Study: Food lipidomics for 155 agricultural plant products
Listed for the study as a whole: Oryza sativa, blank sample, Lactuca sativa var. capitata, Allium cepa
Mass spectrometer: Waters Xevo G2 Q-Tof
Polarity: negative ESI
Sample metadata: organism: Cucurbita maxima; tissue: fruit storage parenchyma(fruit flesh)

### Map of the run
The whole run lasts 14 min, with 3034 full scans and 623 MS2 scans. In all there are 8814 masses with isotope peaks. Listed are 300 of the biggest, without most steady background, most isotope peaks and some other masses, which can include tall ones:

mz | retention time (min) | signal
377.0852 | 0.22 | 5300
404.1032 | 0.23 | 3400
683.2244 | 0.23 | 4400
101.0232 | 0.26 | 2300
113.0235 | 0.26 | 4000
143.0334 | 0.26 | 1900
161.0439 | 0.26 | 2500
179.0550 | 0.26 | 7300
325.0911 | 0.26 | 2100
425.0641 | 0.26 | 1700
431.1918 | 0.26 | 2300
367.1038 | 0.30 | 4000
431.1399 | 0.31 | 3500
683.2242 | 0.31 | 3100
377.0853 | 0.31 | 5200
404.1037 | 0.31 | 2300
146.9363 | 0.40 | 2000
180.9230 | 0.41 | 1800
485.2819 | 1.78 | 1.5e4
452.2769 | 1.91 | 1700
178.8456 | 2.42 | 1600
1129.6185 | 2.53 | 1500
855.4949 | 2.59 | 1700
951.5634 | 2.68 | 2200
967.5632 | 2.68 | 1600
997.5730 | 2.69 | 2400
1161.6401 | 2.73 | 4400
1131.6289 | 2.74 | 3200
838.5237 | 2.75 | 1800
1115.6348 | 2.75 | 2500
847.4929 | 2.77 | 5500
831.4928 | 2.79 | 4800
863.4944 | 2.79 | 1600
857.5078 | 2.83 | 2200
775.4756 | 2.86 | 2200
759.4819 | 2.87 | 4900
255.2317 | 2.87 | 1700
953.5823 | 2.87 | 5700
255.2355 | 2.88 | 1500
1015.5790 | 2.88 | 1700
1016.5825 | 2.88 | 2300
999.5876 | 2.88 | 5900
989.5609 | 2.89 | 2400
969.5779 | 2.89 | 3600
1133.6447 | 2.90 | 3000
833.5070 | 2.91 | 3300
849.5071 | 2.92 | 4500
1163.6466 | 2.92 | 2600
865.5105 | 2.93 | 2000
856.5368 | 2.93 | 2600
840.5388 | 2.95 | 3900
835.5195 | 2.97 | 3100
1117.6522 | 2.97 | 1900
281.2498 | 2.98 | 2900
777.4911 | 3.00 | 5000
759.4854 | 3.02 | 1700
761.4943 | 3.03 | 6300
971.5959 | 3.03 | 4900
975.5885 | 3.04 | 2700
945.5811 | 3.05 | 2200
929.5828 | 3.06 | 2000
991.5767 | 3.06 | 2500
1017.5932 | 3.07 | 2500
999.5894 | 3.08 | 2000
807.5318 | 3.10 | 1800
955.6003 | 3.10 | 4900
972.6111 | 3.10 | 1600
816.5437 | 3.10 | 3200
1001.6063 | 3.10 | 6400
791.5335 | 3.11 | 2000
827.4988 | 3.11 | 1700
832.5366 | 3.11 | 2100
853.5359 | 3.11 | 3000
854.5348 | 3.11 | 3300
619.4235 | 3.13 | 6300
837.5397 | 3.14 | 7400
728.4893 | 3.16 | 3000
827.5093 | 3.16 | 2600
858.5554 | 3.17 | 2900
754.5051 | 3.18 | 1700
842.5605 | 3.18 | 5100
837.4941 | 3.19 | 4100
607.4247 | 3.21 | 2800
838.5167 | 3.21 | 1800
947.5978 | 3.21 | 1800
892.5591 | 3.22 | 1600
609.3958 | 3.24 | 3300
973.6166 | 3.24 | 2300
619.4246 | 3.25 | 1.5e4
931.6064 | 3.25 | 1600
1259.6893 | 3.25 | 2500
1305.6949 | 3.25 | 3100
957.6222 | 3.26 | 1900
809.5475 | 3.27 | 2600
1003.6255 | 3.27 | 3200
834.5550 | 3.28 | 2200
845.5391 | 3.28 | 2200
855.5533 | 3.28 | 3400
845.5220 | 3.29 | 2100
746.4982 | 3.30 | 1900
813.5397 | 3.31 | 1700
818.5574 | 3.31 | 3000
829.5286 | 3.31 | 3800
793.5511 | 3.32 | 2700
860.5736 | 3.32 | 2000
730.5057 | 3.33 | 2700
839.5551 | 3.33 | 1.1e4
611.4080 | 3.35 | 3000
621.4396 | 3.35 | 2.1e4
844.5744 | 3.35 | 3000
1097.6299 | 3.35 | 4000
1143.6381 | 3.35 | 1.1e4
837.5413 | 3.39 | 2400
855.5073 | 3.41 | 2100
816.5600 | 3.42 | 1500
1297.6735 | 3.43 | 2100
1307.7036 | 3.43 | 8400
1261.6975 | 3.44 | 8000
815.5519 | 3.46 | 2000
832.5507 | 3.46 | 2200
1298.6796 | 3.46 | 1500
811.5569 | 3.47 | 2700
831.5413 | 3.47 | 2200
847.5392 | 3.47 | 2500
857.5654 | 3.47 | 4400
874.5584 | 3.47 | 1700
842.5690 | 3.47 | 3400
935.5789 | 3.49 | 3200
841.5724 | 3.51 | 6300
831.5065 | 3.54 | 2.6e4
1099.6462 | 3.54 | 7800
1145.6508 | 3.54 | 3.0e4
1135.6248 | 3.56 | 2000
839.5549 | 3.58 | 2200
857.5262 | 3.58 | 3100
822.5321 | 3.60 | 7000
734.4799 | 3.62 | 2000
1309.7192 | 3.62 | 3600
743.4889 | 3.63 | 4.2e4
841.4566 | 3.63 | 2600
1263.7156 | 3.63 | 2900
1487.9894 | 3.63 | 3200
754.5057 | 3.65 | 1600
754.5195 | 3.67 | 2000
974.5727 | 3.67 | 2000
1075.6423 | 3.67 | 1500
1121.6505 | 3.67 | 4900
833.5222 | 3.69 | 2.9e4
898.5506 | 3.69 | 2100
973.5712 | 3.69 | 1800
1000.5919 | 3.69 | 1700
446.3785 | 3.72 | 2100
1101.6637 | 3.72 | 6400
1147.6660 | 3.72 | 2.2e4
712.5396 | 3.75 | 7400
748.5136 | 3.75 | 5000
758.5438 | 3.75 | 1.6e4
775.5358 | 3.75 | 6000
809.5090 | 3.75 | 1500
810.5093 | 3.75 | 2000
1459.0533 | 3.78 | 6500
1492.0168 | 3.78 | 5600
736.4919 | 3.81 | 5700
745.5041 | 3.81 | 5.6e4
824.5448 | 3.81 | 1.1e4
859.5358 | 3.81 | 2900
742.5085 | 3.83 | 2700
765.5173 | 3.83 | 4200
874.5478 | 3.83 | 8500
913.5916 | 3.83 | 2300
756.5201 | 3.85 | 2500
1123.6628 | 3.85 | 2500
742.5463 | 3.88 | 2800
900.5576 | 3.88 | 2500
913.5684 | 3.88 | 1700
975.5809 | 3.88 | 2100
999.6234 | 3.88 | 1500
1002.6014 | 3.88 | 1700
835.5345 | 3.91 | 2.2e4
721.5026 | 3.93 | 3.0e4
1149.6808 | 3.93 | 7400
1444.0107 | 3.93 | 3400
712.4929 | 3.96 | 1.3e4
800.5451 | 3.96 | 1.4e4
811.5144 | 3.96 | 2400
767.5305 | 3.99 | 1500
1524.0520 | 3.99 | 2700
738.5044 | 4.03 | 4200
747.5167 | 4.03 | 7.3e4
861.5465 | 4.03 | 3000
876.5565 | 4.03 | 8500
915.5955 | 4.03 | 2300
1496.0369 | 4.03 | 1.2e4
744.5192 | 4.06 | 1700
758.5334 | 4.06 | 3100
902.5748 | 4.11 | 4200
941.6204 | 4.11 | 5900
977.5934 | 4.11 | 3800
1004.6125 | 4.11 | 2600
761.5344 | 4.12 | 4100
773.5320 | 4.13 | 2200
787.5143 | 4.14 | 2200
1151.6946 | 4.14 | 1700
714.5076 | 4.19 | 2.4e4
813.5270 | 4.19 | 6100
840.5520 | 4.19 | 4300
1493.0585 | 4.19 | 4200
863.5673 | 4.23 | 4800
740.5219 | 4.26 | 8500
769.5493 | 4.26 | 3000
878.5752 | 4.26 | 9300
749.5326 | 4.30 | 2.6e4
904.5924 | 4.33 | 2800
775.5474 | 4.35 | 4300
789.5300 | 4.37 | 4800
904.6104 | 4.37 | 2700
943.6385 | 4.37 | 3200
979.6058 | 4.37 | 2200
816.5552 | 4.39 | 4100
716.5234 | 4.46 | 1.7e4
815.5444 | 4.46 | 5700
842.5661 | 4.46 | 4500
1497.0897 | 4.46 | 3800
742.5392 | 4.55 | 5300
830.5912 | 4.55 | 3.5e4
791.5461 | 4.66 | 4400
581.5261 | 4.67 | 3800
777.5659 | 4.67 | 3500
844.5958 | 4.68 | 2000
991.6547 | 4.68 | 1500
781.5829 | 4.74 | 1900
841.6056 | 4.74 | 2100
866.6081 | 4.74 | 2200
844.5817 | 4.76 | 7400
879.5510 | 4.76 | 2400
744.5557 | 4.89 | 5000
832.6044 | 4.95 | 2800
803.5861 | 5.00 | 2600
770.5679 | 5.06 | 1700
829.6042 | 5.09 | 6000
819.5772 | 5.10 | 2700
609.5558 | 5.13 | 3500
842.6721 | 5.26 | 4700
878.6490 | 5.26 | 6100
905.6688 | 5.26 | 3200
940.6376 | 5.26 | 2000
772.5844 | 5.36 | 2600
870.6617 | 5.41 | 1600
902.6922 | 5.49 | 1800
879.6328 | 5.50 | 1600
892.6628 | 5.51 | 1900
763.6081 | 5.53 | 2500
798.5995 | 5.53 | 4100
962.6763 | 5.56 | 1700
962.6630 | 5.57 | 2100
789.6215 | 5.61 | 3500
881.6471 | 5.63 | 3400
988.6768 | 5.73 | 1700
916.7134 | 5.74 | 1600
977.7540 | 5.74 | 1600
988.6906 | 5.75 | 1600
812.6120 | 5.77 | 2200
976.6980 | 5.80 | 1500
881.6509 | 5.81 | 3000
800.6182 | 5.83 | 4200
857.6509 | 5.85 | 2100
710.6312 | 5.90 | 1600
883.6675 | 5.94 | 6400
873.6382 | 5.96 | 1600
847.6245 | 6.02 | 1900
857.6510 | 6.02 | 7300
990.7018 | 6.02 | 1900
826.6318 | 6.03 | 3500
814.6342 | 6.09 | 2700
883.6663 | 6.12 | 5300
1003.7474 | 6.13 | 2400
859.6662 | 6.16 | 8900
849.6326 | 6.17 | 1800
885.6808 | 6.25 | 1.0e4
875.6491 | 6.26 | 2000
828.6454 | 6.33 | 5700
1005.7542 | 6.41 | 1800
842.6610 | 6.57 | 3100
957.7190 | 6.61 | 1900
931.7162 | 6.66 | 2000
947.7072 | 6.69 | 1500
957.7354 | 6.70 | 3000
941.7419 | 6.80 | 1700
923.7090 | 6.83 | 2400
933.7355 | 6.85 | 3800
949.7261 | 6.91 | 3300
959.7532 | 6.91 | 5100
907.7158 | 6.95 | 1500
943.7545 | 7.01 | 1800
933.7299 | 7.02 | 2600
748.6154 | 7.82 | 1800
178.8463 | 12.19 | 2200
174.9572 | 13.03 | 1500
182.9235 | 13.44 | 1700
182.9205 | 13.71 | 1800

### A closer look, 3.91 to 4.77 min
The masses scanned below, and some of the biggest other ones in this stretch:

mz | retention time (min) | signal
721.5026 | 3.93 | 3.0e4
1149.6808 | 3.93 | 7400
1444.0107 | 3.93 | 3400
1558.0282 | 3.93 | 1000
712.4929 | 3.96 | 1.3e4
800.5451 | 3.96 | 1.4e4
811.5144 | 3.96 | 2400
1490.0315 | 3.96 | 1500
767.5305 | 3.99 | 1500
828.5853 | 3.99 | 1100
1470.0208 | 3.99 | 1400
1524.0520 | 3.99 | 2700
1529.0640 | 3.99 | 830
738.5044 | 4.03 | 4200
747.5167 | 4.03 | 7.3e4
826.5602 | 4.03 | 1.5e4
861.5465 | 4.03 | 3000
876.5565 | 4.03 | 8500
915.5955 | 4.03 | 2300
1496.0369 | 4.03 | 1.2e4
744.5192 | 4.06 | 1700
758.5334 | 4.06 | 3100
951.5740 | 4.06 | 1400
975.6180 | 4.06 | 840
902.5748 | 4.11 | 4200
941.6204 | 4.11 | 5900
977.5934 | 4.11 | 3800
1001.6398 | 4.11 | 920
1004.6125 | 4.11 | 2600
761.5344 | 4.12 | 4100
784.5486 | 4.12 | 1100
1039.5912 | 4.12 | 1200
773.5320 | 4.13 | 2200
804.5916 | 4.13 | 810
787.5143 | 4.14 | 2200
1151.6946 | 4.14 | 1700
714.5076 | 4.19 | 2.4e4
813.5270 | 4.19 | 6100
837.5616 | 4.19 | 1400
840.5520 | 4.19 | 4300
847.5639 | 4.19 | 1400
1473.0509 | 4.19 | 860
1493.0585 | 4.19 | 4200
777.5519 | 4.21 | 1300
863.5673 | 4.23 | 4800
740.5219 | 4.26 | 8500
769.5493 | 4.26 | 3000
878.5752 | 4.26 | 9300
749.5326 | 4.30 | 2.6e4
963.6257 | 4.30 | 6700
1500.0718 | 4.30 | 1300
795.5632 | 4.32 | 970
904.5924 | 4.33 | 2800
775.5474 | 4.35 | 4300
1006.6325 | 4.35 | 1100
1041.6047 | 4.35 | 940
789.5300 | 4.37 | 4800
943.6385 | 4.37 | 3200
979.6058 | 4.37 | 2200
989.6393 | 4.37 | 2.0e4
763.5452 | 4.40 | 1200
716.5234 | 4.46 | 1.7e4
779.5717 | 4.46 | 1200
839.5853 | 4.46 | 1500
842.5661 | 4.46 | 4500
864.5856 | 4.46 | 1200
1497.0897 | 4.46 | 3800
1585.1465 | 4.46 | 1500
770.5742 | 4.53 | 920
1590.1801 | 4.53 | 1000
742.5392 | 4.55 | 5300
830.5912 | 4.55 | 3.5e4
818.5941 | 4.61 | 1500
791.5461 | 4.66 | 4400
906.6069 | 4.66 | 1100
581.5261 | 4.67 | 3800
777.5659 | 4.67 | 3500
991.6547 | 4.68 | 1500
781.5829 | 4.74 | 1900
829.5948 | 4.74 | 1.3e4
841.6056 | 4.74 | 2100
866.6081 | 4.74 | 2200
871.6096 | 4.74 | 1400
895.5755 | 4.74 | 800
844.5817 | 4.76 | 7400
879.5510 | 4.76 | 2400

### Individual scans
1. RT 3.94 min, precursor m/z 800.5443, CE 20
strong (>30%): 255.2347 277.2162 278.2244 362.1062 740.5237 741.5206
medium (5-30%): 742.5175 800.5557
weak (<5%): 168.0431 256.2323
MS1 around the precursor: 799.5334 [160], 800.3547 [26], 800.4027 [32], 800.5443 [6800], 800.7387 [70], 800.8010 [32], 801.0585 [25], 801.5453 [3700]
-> PC 16:0_18:3, C42H78NO8P, [M+HCOO]-; phosphatidylcholine by its class-specific fragments.
Fragment ions:
- 255.2347 = C16H31O2-
- 277.2162 = C18H29O2-
- 740.5237 = C41H75NO8P- loss of C2H4O2

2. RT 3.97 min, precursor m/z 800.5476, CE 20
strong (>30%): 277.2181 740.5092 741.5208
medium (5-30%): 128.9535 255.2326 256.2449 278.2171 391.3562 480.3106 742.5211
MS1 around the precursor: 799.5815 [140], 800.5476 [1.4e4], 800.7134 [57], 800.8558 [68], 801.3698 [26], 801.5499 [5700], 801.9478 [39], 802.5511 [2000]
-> Ion C43H79NO10P-, likely [M+HCOO]- of C42H78NO8P; structure open. A better scan would help confirm this.
Fragment ions:
- 255.2326 = C16H31O2-
- 277.2181 = C18H29O2-
- 391.3562 = C26H47O2-
- 480.3106 = C23H47NO7P-

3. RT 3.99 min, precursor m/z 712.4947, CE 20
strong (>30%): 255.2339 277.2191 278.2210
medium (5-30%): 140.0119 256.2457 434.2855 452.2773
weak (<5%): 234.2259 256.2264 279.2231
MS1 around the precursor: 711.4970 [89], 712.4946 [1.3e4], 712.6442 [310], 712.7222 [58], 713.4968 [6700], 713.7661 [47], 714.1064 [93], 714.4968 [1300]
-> Fragments are those of a phosphatidylethanolamine. Mass fits PE 16:0_18:3, C39H72NO8P, as [M-H]-.
Fragment ions:
- 140.0119 = C2H7NO4P-
- 255.2339 = C16H31O2-
- 277.2191 = C18H29O2-
- 434.2855 = C25H41NO3P-
- 452.2773 = C21H43NO7P-

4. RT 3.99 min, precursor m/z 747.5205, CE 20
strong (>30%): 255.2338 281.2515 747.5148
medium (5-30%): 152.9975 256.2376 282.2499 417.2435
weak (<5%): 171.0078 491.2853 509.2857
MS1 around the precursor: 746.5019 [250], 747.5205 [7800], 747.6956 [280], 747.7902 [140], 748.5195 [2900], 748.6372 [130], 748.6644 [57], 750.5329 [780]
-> Fragments are those of a phosphatidylglycerol (or its isomer BMP). Mass fits PG 16:0_18:1, C40H77O10P, as [M-H]-. Chain lengths come from the fragments; sn-positions and double-bond positions are open.
Fragment ions:
- 152.9975 = C3H6O5P-
- 255.2338 = C16H31O2-
- 281.2515 = C18H33O2-
- 417.2435 = C21H38O6P-
- 747.5148 = C40H76O10P- precursor

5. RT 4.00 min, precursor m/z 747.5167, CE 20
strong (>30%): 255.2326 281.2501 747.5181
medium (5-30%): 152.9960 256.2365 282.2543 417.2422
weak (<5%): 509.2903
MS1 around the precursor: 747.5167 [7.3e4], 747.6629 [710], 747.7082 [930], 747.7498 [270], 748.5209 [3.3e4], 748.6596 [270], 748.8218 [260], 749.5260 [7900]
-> [M-H]- of PG 16:0_18:1, C40H77O10P (rule-based lipid annotation). Double-bond positions are not determined.
Fragment ions:
- 152.9960 = C3H6O5P-
- 255.2326 = C16H31O2-
- 281.2501 = C18H33O2-
- 417.2422 = C21H38O6P-
- 747.5181 = C40H76O10P- precursor

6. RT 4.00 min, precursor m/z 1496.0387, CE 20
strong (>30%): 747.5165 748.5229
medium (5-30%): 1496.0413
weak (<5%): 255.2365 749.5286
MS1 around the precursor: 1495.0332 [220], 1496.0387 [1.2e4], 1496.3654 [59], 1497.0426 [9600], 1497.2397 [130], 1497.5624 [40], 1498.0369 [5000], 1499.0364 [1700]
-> Elutes with scan 4, and the two masses fit one molecule, C40H77O10P, as [M-H]- there and [2M-H]- here. So this ion is probably C80H153O20P2-.

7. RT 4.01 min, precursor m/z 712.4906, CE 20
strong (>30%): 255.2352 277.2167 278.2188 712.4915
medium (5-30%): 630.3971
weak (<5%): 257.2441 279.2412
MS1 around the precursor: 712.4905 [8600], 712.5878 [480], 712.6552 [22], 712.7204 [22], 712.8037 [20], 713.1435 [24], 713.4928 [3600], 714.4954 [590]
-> phosphatidylethanolamine; PE 16:0_18:3; C39H72NO8P; [M-H]-. Chain lengths come from the fragments; sn-positions and double-bond positions are open.
Fragment ions:
- 255.2352 = C16H31O2-
- 277.2167 = C18H29O2-
- 712.4915 = C39H71NO8P- precursor

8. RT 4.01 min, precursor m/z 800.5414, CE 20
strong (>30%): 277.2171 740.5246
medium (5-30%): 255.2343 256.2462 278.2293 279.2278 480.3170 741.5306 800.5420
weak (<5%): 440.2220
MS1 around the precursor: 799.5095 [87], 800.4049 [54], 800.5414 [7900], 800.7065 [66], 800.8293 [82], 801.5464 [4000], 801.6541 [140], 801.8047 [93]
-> PC 16:0_18:3, C42H78NO8P, [M+HCOO]-; phosphatidylcholine by its class-specific fragments.
Fragment ions:
- 255.2343 = C16H31O2-
- 277.2171 = C18H29O2-
- 740.5246 = C41H75NO8P- loss of C2H4O2
- 800.5420 = C43H79NO10P- precursor

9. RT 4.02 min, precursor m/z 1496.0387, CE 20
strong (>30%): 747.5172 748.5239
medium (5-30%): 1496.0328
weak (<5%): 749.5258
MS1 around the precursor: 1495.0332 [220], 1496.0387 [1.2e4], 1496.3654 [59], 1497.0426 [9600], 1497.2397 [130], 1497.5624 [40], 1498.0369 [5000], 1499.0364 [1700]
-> Comes out with scan 4, and the two masses fit one molecule, C40H77O10P, as [M-H]- there and [2M-H]- here. So this ion is probably C80H153O20P2-.

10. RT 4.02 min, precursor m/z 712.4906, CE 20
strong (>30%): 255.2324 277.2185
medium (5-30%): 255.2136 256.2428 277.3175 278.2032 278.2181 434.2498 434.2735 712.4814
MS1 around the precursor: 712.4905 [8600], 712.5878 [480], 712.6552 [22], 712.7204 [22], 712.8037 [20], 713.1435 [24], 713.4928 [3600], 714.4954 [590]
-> [M-H]- of PE 16:0_18:3, C39H72NO8P (rule-based lipid annotation). Double-bond positions are not determined.
Fragment ions:
- 255.2136 = C19H27-
- 255.2324 = C16H31O2-
- 277.2185 = C18H29O2-

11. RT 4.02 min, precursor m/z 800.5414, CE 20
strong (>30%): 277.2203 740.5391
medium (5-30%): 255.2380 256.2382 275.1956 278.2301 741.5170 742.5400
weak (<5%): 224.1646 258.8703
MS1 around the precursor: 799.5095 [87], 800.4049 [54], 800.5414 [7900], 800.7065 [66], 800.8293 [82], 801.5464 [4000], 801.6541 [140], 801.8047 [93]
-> Ion formula probably C43H79NO10P-. A better scan would help confirm this.

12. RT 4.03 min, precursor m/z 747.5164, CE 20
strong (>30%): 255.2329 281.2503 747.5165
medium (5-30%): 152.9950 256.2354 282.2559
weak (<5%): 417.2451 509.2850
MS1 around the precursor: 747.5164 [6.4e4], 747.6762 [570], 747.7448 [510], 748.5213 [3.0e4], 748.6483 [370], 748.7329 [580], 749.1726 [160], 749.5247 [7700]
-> Level 3: PG 16:0_18:1 | C40H77O10P | [M-H]-. Chain lengths come from the fragments; sn-positions and double-bond positions are open.
Fragment ions:
- 152.9950 = C3H6O5P-
- 255.2329 = C16H31O2-
- 281.2503 = C18H33O2-
- 747.5165 = C40H76O10P- precursor

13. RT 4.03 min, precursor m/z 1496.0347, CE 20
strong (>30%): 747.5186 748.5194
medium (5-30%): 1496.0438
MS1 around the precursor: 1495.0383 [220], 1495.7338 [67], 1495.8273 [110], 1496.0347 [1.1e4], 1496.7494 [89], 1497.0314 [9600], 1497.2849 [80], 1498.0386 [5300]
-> Elutes with scan 4, and together they fit one molecule, C40H77O10P, as [M-H]- there and [2M-H]- here. The ion is then C80H153O20P2-.

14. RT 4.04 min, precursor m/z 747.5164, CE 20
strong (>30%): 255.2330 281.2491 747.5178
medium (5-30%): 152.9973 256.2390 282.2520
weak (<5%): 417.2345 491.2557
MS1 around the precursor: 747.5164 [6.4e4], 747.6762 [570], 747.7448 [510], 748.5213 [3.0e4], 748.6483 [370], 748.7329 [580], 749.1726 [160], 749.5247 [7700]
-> Level 3: PG 16:0_18:1 | C40H77O10P | [M-H]-. Chain lengths come from the fragments; sn-positions and double-bond positions are open.
Fragment ions:
- 152.9973 = C3H6O5P-
- 255.2330 = C16H31O2-
- 281.2491 = C18H33O2-
- 747.5178 = C40H76O10P- precursor

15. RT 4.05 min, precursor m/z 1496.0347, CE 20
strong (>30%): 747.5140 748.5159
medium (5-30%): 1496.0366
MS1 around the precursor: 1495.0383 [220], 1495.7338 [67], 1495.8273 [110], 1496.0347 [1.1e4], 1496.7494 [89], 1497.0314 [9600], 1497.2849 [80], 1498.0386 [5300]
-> Elutes with scan 4, and together they fit one molecule, C40H77O10P, as [M-H]- there and [2M-H]- here. So this ion is probably C80H153O20P2-.

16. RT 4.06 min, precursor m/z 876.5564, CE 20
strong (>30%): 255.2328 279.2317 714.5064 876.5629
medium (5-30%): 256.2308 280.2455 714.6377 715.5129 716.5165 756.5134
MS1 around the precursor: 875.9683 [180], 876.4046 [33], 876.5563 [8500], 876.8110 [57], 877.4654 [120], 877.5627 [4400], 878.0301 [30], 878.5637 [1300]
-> Ion C45H83NO13P-, likely [M-H]- of C45H84NO13P; structure open.
Candidates for C45H84NO13P [M-H]-, with the chance of each:
- 0.46 CCCCCC=CCC=CCCCCCCCC(=O)OC(COC(=O)CCCCCCCCCCCCCCC)COP(=O)(O)OCCNCC1(O)OCC(O)C(O)C1O
- 0.08 CCCCCC=CCC=CCCCCCCCC(=O)OC(COC(=O)CCCCCCCCCCCCCCC)COP(=O)(O)OCCNC1OC(CO)C(O)C(O)C1O
- 0.46 something else
Fragment ions:
- 255.2328 = C16H31O2-
- 256.2308 = C15H30NO2-
- 279.2317 = C18H31O2-
- 714.5064 = C39H73NO8P- loss of C6H10O5
- 876.5629 = C45H83NO13P- precursor

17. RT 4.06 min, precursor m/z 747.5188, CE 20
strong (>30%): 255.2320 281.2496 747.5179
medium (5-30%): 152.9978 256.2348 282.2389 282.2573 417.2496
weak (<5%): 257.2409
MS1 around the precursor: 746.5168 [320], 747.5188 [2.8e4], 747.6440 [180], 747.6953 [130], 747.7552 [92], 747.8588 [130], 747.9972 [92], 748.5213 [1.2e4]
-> The fragments point to phosphatidylglycerol (or its isomer BMP): PG 16:0_18:1, C40H77O10P, [M-H]-. Double-bond positions are not determined.
Fragment ions:
- 152.9978 = C3H6O5P-
- 255.2320 = C16H31O2-
- 281.2496 = C18H33O2-
- 747.5179 = C40H76O10P- precursor

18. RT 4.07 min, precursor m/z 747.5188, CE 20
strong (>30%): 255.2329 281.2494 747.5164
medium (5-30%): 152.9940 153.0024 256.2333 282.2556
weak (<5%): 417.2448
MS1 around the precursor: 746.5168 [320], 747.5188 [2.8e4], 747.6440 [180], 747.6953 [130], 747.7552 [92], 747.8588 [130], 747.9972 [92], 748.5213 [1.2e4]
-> Fragments are those of a phosphatidylglycerol (or its isomer BMP). Mass fits PG 16:0_18:1, C40H77O10P, as [M-H]-. Double-bond positions are not determined.
Fragment ions:
- 255.2329 = C16H31O2-
- 281.2494 = C18H33O2-
- 417.2448 = C21H38O6P-
- 747.5164 = C40H76O10P- precursor

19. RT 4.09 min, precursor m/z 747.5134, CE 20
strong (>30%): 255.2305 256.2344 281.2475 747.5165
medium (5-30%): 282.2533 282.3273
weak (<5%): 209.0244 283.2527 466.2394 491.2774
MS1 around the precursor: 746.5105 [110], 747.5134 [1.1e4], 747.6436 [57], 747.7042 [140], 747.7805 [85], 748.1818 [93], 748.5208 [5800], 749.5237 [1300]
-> Ion formula C40H76O10P-; adduct and structure open.
Fragment ions:
- 255.2305 = C16H31O2-
- 281.2475 = C18H33O2-
- 491.2774 = C24H44O8P-
- 747.5165 = C40H76O10P- precursor

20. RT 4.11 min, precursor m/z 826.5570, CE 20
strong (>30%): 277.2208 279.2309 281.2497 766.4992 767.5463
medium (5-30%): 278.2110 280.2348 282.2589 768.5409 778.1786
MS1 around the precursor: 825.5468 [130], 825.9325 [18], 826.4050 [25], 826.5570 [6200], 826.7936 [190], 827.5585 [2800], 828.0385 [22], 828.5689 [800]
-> Ion C45H81NO10P-, likely [M+HCOO]- of C44H80NO8P; structure open. Likely class: Glycerophospholipids.
Fragment ions:
- 278.2110 = C17H28NO2-
- 279.2309 = C18H31O2-
- 281.2497 = C18H33O2-
- 766.4992 = C42H73NO9P- loss of C3H8O

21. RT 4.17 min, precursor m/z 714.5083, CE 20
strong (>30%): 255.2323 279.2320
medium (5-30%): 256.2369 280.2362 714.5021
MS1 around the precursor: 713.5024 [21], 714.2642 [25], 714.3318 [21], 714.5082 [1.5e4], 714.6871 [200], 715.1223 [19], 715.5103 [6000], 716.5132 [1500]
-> Ion C39H73NO8P-, likely [M-H]- of C39H74NO8P; structure open.
Fragment ions:
- 255.2323 = C16H31O2-
- 279.2320 = C18H31O2-
- 714.5021 = C39H73NO8P- precursor

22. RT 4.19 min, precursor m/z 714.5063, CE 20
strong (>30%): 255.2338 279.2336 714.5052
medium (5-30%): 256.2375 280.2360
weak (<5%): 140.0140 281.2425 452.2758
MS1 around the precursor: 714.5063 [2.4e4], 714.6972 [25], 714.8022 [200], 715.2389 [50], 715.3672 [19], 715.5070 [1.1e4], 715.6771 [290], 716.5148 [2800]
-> Level 3: PE 16:0_18:2 | C39H74NO8P | [M-H]-.
Fragment ions:
- 255.2338 = C16H31O2-
- 279.2336 = C18H31O2-
- 452.2758 = C21H43NO7P-
- 714.5052 = C39H73NO8P- precursor

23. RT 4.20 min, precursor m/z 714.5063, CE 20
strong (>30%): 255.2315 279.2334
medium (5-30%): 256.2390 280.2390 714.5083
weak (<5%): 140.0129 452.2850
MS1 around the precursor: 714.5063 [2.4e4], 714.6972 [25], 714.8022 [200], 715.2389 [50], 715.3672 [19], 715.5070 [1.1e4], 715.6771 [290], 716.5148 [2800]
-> Level 3: PE 16:0_18:2 | C39H74NO8P | [M-H]-. Double-bond positions are not determined.
Fragment ions:
- 255.2315 = C16H31O2-
- 279.2334 = C18H31O2-
- 714.5083 = C39H73NO8P- precursor

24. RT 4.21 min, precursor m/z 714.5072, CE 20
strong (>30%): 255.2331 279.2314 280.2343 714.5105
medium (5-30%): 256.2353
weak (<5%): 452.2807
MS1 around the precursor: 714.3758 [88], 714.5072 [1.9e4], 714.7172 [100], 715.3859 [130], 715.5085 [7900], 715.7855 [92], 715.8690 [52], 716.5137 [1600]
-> phosphatidylethanolamine; PE 16:0_18:2; C39H74NO8P; [M-H]-. Chain lengths come from the fragments; sn-positions and double-bond positions are open.
Fragment ions:
- 255.2331 = C16H31O2-
- 279.2314 = C18H31O2-
- 714.5105 = C39H73NO8P- precursor

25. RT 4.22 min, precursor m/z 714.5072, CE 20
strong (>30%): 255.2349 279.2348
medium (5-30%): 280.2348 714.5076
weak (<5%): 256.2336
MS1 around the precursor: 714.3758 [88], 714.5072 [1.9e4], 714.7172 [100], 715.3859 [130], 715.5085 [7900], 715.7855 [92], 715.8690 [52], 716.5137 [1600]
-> Ion C39H73NO8P-, likely [M-H]- of C39H74NO8P; structure open.
Fragment ions:
- 255.2349 = C16H31O2-
- 279.2348 = C18H31O2-
- 714.5076 = C39H73NO8P- precursor

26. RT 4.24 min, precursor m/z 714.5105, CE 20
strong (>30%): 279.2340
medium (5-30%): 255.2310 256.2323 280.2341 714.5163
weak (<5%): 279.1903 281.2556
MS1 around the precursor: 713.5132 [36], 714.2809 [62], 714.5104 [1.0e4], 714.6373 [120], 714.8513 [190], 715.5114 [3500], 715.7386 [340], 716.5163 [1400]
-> phosphatidylethanolamine; PE 16:0_18:2; C39H74NO8P; [M-H]-.
Fragment ions:
- 255.2310 = C16H31O2-
- 279.2340 = C18H31O2-
- 714.5163 = C39H73NO8P- precursor

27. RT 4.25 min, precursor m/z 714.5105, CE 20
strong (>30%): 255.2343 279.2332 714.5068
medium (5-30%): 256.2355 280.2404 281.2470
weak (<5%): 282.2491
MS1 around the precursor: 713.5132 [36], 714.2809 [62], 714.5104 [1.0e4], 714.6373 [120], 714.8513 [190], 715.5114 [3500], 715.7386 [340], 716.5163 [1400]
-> Ion C39H73NO8P-, likely [M-H]- of C39H74NO8P; structure open.
Fragment ions:
- 255.2343 = C16H31O2-
- 279.2332 = C18H31O2-
- 281.2470 = C18H33O2-
- 714.5068 = C39H73NO8P- precursor

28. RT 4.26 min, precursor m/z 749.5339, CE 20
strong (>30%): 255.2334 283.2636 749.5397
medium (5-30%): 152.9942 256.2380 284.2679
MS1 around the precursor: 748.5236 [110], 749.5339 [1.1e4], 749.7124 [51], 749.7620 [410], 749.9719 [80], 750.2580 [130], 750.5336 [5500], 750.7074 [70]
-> Fragments are those of a phosphatidylglycerol (or its isomer BMP). Mass fits PG 16:0_18:0, C40H79O10P, as [M-H]-. The spectrum gives chain length, not branching or attachment site.
Fragment ions:
- 152.9942 = C3H6O5P-
- 255.2334 = C16H31O2-
- 283.2636 = C18H35O2-
- 749.5397 = C40H78O10P- precursor

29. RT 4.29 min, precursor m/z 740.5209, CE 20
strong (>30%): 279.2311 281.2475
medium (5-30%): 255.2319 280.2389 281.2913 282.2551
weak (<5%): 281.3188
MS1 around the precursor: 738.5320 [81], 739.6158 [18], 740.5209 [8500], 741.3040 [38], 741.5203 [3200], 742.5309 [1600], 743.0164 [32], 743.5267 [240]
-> Lipid: PE 18:1_18:2 (C41H76NO8P, [M-H]-). Double-bond positions are not determined.
Fragment ions:
- 255.2319 = C16H31O2-
- 279.2311 = C18H31O2-
- 281.2475 = C18H33O2-
- 281.3188 = C20H41-

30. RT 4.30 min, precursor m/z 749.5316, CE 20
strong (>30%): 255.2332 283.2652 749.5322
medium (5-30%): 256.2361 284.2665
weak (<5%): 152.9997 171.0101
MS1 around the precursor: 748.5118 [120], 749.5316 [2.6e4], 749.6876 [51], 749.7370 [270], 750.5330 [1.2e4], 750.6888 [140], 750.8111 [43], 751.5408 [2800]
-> Ion C40H78O10P-, likely [M-H]- of C40H79O10P; structure open. Likely class: Glycerophospholipids.
Fragment ions:
- 255.2332 = C16H31O2-
- 283.2652 = C18H35O2-
- 749.5322 = C40H78O10P- precursor

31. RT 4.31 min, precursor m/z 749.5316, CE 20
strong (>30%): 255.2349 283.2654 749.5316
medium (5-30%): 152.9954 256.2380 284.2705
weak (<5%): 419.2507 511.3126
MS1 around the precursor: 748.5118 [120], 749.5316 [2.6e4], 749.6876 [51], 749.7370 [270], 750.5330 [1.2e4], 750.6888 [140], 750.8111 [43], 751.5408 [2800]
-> The fragments point to phosphatidylglycerol (or its isomer BMP): PG 16:0_18:0, C40H79O10P, [M-H]-.
Fragment ions:
- 152.9954 = C3H6O5P-
- 255.2349 = C16H31O2-
- 283.2654 = C18H35O2-
- 749.5316 = C40H78O10P- precursor

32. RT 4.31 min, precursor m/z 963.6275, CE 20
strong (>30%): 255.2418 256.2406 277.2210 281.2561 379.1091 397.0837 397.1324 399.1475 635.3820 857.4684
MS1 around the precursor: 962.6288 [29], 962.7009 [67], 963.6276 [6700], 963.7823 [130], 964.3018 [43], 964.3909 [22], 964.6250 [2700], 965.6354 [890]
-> No formula scored well. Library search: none.

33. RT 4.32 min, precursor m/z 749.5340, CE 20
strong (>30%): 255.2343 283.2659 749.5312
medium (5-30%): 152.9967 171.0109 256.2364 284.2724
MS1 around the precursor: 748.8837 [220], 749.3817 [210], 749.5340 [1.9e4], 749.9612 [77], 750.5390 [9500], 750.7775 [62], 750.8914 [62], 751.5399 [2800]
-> PG 16:0_18:0, C40H79O10P, [M-H]-; phosphatidylglycerol (or its isomer BMP) by its class-specific fragments.
Fragment ions:
- 152.9967 = C3H6O5P-
- 255.2343 = C16H31O2-
- 283.2659 = C18H35O2-
- 749.5312 = C40H78O10P- precursor

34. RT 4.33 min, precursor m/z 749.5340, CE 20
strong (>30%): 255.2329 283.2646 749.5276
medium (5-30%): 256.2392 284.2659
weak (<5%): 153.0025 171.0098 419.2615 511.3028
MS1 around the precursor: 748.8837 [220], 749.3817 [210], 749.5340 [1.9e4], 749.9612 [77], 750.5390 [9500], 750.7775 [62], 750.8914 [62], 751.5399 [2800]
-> Ion C40H78O10P-, likely [M-H]- of C40H79O10P; structure open.
Fragment ions:
- 255.2329 = C16H31O2-
- 283.2646 = C18H35O2-
- 749.5276 = C40H78O10P- precursor

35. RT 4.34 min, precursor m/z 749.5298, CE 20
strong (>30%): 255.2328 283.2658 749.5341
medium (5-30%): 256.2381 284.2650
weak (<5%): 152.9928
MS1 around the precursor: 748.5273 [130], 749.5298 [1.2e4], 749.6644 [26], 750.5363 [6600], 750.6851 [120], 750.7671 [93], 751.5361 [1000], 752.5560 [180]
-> Ion C40H78O10P-, likely [M-H]- of C40H79O10P; structure open.
Fragment ions:
- 255.2328 = C16H31O2-
- 283.2658 = C18H35O2-
- 749.5341 = C40H78O10P- precursor

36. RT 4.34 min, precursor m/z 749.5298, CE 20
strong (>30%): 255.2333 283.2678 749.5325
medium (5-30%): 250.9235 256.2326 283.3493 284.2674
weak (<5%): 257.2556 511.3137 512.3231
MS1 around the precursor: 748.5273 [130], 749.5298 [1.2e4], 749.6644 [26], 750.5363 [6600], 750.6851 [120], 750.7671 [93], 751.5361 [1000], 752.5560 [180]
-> Ion C40H78O10P-, likely [M-H]- of C40H79O10P; structure open.
Fragment ions:
- 255.2333 = C16H31O2-
- 283.2678 = C18H35O2-
- 749.5325 = C40H78O10P- precursor

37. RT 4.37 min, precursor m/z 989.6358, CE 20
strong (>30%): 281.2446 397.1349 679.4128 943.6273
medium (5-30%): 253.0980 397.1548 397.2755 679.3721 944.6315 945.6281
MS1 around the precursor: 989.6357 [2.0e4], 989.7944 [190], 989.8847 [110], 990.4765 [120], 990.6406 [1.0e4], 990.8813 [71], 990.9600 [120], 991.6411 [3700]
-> Ion formula probably C52H94O15P-.
Fragment ions:
- 253.0980 = C13H18O3P-
- 679.3721 = C29H60O15P-
- 943.6273 = C51H92O13P- loss of CH2O2

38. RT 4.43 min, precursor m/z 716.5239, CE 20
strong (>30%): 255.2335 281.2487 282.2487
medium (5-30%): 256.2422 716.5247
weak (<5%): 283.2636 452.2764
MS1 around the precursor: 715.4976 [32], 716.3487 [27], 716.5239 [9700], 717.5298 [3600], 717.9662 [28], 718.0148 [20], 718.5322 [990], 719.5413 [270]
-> Lipid PE 16:0_18:1 (C39H76NO8P, [M-H]-), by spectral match.
Fragment ions:
- 255.2335 = C16H31O2-
- 281.2487 = C18H33O2-
- 283.2636 = C18H35O2-
- 452.2764 = C21H43NO7P-
- 716.5247 = C39H75NO8P- precursor

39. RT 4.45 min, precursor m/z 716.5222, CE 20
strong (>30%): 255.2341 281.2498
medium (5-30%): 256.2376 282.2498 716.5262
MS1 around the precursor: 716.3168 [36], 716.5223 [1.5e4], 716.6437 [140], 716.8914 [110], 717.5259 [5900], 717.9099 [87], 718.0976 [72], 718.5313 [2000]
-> [M-H]- of PE 16:0_18:1, C39H76NO8P (rule-based lipid annotation). Chain lengths come from the fragments; sn-positions and double-bond positions are open.
Fragment ions:
- 255.2341 = C16H31O2-
- 281.2498 = C18H33O2-
- 716.5262 = C39H75NO8P- precursor

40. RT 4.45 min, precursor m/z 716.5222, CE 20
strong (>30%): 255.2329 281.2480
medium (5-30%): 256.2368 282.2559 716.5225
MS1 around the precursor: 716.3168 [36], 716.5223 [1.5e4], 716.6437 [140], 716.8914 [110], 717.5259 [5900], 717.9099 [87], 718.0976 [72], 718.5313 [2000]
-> phosphatidylethanolamine; PE 16:0_18:1; C39H76NO8P; [M-H]-. Double-bond positions are not determined.
Fragment ions:
- 255.2329 = C16H31O2-
- 281.2480 = C18H33O2-
- 716.5225 = C39H75NO8P- precursor

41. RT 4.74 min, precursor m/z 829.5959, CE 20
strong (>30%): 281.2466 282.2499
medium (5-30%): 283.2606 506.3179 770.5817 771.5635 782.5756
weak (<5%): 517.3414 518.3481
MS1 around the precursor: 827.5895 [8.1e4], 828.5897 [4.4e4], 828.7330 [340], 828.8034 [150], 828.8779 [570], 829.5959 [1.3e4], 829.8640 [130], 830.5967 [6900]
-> No formula scored well. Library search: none. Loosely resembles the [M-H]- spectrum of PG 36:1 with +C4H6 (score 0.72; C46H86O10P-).

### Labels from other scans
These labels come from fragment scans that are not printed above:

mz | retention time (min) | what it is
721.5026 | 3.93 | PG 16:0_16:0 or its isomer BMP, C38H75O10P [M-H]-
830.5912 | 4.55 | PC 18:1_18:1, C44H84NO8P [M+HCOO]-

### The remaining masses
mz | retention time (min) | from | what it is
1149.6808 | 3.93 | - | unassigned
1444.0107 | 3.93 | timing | probably [2M-H]- of the molecule that gives 721.5026 (PG 16:0_16:0 or its isomer BMP)
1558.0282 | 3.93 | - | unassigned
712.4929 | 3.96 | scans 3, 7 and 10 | PE 16:0_18:3, C39H72NO8P [M-H]-
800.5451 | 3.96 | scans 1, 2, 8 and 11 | PC 16:0_18:3, C42H78NO8P [M+HCOO]-
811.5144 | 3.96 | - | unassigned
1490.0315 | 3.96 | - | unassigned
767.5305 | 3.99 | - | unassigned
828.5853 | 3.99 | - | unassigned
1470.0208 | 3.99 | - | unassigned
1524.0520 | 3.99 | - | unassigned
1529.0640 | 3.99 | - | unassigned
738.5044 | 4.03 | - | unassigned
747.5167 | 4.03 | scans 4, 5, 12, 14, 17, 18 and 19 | PG 16:0_18:1 or its isomer BMP, C40H77O10P [M-H]-
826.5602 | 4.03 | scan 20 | probably C44H80NO8P [M+HCOO]-
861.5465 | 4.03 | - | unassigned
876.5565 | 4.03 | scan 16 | probably C45H84NO13P [M-H]-
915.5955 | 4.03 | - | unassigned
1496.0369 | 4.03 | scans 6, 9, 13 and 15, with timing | probably [2M-H]- of the molecule that gives 747.5167 (PG 16:0_18:1 or its isomer BMP)
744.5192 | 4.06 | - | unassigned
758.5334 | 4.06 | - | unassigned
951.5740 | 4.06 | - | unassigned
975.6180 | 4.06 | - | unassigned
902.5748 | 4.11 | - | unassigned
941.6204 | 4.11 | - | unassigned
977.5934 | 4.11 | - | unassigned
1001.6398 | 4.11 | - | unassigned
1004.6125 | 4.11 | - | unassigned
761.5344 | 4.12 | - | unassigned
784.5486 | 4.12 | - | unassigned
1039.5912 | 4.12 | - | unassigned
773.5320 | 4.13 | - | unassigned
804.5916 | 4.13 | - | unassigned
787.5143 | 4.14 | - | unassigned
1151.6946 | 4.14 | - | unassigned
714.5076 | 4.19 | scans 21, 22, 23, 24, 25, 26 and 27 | PE 16:0_18:2, C39H74NO8P [M-H]-
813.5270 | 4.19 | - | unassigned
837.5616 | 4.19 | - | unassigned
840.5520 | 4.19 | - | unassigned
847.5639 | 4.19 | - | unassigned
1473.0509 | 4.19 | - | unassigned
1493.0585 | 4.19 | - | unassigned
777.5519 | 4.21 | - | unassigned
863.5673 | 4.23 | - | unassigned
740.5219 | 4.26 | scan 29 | PE 18:1_18:2, C41H76NO8P [M-H]-
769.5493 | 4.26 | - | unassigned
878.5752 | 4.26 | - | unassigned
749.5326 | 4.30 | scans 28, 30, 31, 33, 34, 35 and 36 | PG 16:0_18:0 or its isomer BMP, C40H79O10P [M-H]-
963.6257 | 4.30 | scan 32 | unassigned
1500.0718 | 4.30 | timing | probably [2M-H]- of the molecule that gives 749.5326 (PG 16:0_18:0 or its isomer BMP)
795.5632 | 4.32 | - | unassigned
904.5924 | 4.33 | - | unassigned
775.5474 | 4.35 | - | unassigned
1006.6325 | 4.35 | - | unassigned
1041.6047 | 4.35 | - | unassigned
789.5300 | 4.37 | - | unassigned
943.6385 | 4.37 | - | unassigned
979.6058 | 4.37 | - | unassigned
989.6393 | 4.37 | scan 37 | tentatively C52H94O15P-
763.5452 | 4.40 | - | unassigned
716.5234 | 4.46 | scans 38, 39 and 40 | putatively PE 16:0_18:1, C39H76NO8P [M-H]-
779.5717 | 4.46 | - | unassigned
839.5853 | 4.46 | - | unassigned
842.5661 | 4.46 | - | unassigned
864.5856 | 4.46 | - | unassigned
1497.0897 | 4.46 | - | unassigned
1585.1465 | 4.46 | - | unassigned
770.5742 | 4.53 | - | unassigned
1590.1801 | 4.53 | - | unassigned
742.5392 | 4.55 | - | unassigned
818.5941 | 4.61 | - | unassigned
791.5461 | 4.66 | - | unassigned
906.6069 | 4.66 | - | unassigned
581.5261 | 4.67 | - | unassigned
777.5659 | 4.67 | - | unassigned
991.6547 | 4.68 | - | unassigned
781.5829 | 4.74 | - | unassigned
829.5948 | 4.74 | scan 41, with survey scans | probably an isotope peak of 827.5887
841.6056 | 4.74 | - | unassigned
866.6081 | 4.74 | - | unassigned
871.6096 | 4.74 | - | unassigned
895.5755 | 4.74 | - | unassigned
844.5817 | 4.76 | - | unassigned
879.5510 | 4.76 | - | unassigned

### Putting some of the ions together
- At 3.93 min, 2 masses probably come from one molecule, PG 16:0_16:0 or its isomer BMP (C38H75O10P): 721.5026 [M-H]- and 1444.0107 [2M-H]-.
- At 4.03 min, 2 masses probably come from one molecule, PG 16:0_18:1 or its isomer BMP (C40H77O10P): 747.5167 [M-H]- and 1496.0369 [2M-H]-.
- At 4.30 min, 2 masses probably come from one molecule, PG 16:0_18:0 or its isomer BMP (C40H79O10P): 749.5326 [M-H]- and 1500.0718 [2M-H]-.